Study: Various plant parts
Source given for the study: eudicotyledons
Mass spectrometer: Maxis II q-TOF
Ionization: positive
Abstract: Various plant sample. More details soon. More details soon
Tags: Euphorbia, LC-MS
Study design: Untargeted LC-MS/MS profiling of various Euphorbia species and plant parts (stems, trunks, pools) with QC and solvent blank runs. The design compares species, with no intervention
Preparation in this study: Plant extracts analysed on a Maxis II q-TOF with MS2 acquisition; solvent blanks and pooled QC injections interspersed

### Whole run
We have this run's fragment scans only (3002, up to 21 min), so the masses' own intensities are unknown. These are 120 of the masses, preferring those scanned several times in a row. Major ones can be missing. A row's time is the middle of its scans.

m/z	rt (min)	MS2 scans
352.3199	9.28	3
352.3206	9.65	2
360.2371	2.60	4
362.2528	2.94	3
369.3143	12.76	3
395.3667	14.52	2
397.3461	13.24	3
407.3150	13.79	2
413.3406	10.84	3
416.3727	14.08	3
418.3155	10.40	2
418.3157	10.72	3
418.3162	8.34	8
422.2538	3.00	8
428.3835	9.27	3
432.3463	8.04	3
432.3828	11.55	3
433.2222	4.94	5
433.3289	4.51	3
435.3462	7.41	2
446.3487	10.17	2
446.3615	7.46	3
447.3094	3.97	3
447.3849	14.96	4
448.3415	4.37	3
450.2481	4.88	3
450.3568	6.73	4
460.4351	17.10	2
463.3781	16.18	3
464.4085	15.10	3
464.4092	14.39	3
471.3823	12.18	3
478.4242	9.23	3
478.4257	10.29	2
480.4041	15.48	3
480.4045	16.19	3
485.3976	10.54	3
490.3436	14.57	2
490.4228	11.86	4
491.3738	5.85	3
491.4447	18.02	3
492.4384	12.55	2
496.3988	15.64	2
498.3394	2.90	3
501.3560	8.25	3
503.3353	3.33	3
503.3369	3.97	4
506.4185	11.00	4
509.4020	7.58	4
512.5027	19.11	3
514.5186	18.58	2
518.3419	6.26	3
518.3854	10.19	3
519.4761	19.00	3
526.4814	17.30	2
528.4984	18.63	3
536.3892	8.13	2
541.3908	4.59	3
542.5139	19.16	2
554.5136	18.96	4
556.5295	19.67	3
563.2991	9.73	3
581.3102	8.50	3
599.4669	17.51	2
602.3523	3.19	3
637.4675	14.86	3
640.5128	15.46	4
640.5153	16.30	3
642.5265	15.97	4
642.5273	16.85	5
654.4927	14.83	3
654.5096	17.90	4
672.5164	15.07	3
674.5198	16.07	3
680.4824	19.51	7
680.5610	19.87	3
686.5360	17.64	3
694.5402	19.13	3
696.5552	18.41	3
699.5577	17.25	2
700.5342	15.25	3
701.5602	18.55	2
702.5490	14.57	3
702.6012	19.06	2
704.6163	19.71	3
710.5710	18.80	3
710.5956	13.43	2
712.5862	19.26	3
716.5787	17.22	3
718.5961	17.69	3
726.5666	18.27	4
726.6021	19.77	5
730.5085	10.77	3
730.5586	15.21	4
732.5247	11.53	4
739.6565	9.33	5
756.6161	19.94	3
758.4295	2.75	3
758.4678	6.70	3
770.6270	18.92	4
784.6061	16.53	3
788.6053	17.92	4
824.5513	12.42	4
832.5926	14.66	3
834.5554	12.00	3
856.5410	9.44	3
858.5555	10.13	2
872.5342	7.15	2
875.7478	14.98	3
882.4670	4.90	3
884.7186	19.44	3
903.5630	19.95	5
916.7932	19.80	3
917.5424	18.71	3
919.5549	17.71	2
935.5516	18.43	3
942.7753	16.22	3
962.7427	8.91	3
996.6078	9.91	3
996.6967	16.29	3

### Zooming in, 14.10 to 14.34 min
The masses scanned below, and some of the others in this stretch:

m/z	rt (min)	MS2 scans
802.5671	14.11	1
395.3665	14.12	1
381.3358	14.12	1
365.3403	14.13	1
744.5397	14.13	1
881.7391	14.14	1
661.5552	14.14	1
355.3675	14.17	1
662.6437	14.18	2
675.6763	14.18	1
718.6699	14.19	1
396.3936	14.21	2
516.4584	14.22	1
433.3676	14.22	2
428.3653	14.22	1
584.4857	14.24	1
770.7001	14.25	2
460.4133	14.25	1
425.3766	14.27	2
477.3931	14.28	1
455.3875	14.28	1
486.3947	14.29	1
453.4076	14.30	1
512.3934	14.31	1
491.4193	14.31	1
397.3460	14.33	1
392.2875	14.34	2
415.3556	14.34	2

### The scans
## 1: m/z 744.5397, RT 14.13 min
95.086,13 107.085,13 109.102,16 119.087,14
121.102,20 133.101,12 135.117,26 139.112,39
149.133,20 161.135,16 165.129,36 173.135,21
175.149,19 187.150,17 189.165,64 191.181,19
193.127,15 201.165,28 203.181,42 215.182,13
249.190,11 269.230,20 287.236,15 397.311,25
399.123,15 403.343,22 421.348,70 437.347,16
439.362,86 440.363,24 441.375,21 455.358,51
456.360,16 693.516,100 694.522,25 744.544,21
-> Tentative composition C44H74NO8+.
Annotated peaks:
744.544 C44H74NO8+ precursor
441.375 C30H49O2+
437.347 C23H49O7+
403.343 C23H47O5+
397.311 C27H41O2+
287.236 C20H31O+
215.182 C16H23+
203.181 C15H23+
201.165 C15H21+
191.181 C14H23+
189.165 C14H21+
139.112 C9H15O+
119.087 C9H11+
109.102 C8H13+
107.085 C8H11+
95.086 C7H11+

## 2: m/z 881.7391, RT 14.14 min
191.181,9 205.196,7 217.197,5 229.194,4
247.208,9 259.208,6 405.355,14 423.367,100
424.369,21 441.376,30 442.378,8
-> Tentative composition C60H97O4+. Much of the strong signal is not assigned to this ion.

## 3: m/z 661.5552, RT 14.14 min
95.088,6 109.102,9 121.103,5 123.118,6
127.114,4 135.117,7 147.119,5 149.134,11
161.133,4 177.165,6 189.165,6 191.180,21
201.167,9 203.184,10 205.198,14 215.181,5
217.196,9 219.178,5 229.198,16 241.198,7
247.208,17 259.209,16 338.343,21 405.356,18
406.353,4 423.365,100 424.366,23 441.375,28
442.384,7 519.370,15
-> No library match. No confident formula. Low-mass fragments fit 109.102 C8H13+.

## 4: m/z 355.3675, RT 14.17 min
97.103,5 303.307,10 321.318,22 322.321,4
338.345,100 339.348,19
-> Ion formula C22H47N2O+; adduct and structure open. Another ion of the same compound would help confirm this.

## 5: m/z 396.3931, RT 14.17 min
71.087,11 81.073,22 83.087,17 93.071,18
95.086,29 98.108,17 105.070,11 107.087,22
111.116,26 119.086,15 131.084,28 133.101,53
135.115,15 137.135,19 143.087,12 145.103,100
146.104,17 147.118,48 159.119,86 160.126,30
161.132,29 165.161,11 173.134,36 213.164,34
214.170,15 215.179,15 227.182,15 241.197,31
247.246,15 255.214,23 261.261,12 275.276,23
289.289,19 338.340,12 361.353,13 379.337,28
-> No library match. No confident formula. Mass differences fit H2O + NH3 to 361.353. Low-mass fragments fit 111.116 C8H15+, 107.087 C8H11+, 93.071 C7H9+, 83.087 C6H11+, 71.087 C5H11+.

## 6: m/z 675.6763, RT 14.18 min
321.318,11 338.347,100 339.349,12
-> Ion formula C44H87N2O2+; adduct and structure open. Another ion of the same compound would help confirm this. Much of the strong signal is not assigned to this ion.

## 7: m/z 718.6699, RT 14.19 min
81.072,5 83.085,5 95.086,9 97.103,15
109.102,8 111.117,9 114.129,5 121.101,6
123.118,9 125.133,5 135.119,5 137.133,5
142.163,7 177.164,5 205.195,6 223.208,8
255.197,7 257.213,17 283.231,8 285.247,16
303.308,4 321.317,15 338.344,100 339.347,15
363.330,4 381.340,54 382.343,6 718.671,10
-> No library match. Candidate ion formulas, none certain: C46H88NO4+, score 0.44. Low-mass fragments fit 137.133 C10H17+, 111.117 C8H15+, 109.102 C8H13+, 95.086 C7H11+.

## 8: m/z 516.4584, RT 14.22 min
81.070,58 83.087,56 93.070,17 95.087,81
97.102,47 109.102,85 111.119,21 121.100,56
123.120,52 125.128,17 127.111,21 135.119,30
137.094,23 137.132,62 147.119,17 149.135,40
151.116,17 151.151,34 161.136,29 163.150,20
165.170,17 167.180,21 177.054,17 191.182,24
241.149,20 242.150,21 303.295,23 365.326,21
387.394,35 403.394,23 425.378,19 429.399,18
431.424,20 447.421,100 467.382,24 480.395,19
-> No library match. Candidate ion formulas, none certain: C30H62NO5+, score 0.21. Low-mass fragments fit 167.180 C12H23+, 109.102 C8H13+, 97.102 C7H13+, 95.087 C7H11+, 83.087 C6H11+.

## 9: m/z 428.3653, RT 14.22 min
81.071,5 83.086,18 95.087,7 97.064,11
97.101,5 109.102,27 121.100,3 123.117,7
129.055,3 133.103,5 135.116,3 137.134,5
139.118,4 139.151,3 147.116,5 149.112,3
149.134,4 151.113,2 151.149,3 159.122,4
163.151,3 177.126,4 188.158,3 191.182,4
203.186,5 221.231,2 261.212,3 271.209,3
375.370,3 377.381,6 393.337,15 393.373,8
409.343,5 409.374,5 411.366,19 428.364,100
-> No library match. No confident formula. Low-mass fragments fit 151.149 C11H19+, 137.134 C10H17+, 109.102 C8H13+, 97.101 C7H13+, 95.087 C7H11+, 83.086 C6H11+, 81.071 C6H9+.

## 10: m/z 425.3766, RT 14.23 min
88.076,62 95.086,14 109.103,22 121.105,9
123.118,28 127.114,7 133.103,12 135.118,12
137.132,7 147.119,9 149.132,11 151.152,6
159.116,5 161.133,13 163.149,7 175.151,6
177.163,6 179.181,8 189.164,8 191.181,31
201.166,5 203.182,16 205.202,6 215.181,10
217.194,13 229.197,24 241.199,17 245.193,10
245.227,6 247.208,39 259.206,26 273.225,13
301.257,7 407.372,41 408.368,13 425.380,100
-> Ion formula C30H49O+; adduct and structure open.

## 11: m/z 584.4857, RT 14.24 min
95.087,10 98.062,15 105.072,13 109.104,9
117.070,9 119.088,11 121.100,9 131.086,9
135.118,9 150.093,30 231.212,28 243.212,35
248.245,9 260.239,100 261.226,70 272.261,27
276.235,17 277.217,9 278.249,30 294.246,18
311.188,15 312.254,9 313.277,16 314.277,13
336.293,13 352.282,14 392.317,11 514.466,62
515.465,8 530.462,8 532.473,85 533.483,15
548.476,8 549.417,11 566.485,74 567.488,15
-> Ion C34H66NO6+, likely [M+H]+ of C34H65NO6; structure open.

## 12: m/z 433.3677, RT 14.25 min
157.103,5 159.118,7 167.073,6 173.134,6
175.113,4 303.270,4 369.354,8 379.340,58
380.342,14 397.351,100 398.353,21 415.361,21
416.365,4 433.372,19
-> Ion C28H49O3+, likely [M+H]+ of C28H48O3; structure open.

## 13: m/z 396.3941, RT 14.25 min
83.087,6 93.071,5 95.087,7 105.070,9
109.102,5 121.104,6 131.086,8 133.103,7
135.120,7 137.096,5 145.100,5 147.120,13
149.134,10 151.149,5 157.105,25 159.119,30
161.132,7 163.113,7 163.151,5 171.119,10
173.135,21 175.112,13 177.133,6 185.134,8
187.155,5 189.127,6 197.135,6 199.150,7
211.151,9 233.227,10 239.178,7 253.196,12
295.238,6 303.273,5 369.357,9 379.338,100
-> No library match. No confident formula. Low-mass fragments fit 109.102 C8H13+, 93.071 C7H9+.

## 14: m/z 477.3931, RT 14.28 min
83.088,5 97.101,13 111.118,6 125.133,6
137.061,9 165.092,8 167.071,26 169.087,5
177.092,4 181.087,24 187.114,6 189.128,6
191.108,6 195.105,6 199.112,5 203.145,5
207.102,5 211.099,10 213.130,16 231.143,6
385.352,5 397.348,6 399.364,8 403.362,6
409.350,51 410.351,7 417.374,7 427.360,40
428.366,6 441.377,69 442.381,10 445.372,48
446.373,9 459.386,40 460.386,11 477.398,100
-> Ion C30H53O4+, likely [M+H]+ of C30H52O4; structure open. Class: Prenol lipids.
Annotated peaks:
477.398 C30H53O4+ precursor
459.386 C30H51O3+ loss of H2O
445.372 C29H49O3+ loss of CH4O
427.360 C29H47O2+
417.374 C28H49O2+ loss of C2H4O2
409.350 C29H45O+
399.364 C28H47O+ loss of C2H6O3
397.348 C28H45O+
207.102 C12H15O3+
199.112 C14H15O+
191.108 C12H15O2+
189.128 C13H17O+
181.087 C10H13O3+
177.092 C11H13O2+
169.087 C9H13O3+
167.071 C9H11O3+
165.092 C10H13O2+
137.061 C8H9O2+
125.133 C9H17+
111.118 C8H15+
97.101 C7H13+

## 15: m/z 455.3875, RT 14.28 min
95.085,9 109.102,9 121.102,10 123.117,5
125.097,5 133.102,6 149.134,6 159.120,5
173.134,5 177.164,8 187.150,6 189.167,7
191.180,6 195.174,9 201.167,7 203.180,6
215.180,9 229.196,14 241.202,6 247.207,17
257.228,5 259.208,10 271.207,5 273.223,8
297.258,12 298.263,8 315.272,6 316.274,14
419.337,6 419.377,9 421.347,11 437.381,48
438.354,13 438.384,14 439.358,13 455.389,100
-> Ion formula C31H51O2+; adduct and structure open.
Annotated peaks:
455.389 C31H51O2+ precursor
439.358 C30H47O2+ loss of CH4
437.381 C31H49O+ loss of H2O
421.347 C30H45O+
297.258 C22H33+
273.223 C19H29O+
271.207 C19H27O+
259.208 C18H27O+
257.228 C19H29+
247.207 C17H27O+
229.196 C17H25+
215.180 C16H23+
203.180 C15H23+
195.174 C13H23O+
191.180 C14H23+
177.164 C13H21+
173.134 C13H17+
125.097 C8H13O+
109.102 C8H13+
95.085 C7H11+

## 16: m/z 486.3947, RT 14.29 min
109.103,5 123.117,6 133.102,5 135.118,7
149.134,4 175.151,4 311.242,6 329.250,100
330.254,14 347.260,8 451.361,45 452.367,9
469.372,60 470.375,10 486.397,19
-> Ion C31H52NO3+, likely [M+NH4]+ of C31H48O3; structure open.
Annotated peaks:
486.397 C31H52NO3+ precursor
469.372 C31H49O3+ loss of NH3
451.361 C31H47O2+ loss of H2O + NH3
347.260 C22H35O3+
329.250 C22H33O2+
109.103 C8H13+

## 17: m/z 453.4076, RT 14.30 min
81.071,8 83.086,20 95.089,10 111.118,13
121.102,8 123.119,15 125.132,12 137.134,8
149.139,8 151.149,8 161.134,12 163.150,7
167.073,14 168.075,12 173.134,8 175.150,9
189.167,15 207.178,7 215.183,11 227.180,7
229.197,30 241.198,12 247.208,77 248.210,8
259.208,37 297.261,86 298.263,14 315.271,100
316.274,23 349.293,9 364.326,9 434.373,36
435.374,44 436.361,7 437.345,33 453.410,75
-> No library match. No confident formula. Low-mass fragments fit 151.149 C11H19+, 137.134 C10H17+, 125.132 C9H17+, 111.118 C8H15+, 83.086 C6H11+, 81.071 C6H9+.

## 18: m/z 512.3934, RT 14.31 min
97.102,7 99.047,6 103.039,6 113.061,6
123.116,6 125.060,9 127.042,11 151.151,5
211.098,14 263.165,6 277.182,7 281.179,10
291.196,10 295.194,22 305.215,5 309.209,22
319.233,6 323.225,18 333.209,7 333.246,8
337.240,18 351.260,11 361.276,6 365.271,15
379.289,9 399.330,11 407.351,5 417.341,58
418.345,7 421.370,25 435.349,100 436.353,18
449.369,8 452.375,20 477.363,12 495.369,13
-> Tentative composition C29H54NO6+.
Annotated peaks:
495.369 C29H51O6+ loss of NH3
452.375 C27H50NO4+ loss of C2H4O2
435.349 C27H47O4+ loss of C2H7NO2
421.370 C27H49O3+ loss of C2H5NO3
407.351 C26H47O3+
365.271 C22H37O4+
337.240 C20H33O4+
309.209 C18H29O4+
263.165 C16H23O3+
211.098 C11H15O4+
125.060 C7H9O2+
113.061 C6H9O2+
103.039 C4H7O3+
97.102 C7H13+

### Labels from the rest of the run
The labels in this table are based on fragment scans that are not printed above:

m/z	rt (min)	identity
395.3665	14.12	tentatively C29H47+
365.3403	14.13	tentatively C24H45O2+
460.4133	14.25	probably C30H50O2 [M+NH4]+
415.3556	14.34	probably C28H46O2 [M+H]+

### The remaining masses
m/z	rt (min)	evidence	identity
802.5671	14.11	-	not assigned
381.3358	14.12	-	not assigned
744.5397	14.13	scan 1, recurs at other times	tentatively C44H74NO8+ (perhaps background, or a peak's tail)
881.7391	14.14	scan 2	tentatively C60H97O4+ (the spectrum may be mixed)
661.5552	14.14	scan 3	not assigned
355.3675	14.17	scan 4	probably C22H47N2O+
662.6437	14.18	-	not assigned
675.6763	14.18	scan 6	probably C44H87N2O2+ (the spectrum may be mixed)
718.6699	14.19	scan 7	not assigned
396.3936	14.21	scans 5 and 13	not assigned
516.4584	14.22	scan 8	not assigned
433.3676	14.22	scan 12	probably C28H48O3 [M+H]+
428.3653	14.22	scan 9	not assigned
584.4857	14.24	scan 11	probably C34H65NO6 [M+H]+
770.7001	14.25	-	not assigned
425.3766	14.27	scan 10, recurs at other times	probably C30H49O+ (perhaps background, or a peak's tail)
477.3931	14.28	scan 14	probably C30H52O4 [M+H]+
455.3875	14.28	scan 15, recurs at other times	C31H51O2+ (perhaps background, or a peak's tail)
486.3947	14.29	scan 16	probably C31H48O3 [M+NH4]+
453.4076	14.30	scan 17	not assigned
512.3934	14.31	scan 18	tentatively C29H54NO6+
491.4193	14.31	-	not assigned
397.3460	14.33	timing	probably [M+H-H2O]+ of the molecule that gives 415.3556 (C28H46O2)
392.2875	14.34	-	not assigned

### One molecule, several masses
- At 14.34 min, 2 masses probably come from one molecule, C28H46O2: 415.3556 [M+H]+ and 397.3460 [M+H-H2O]+.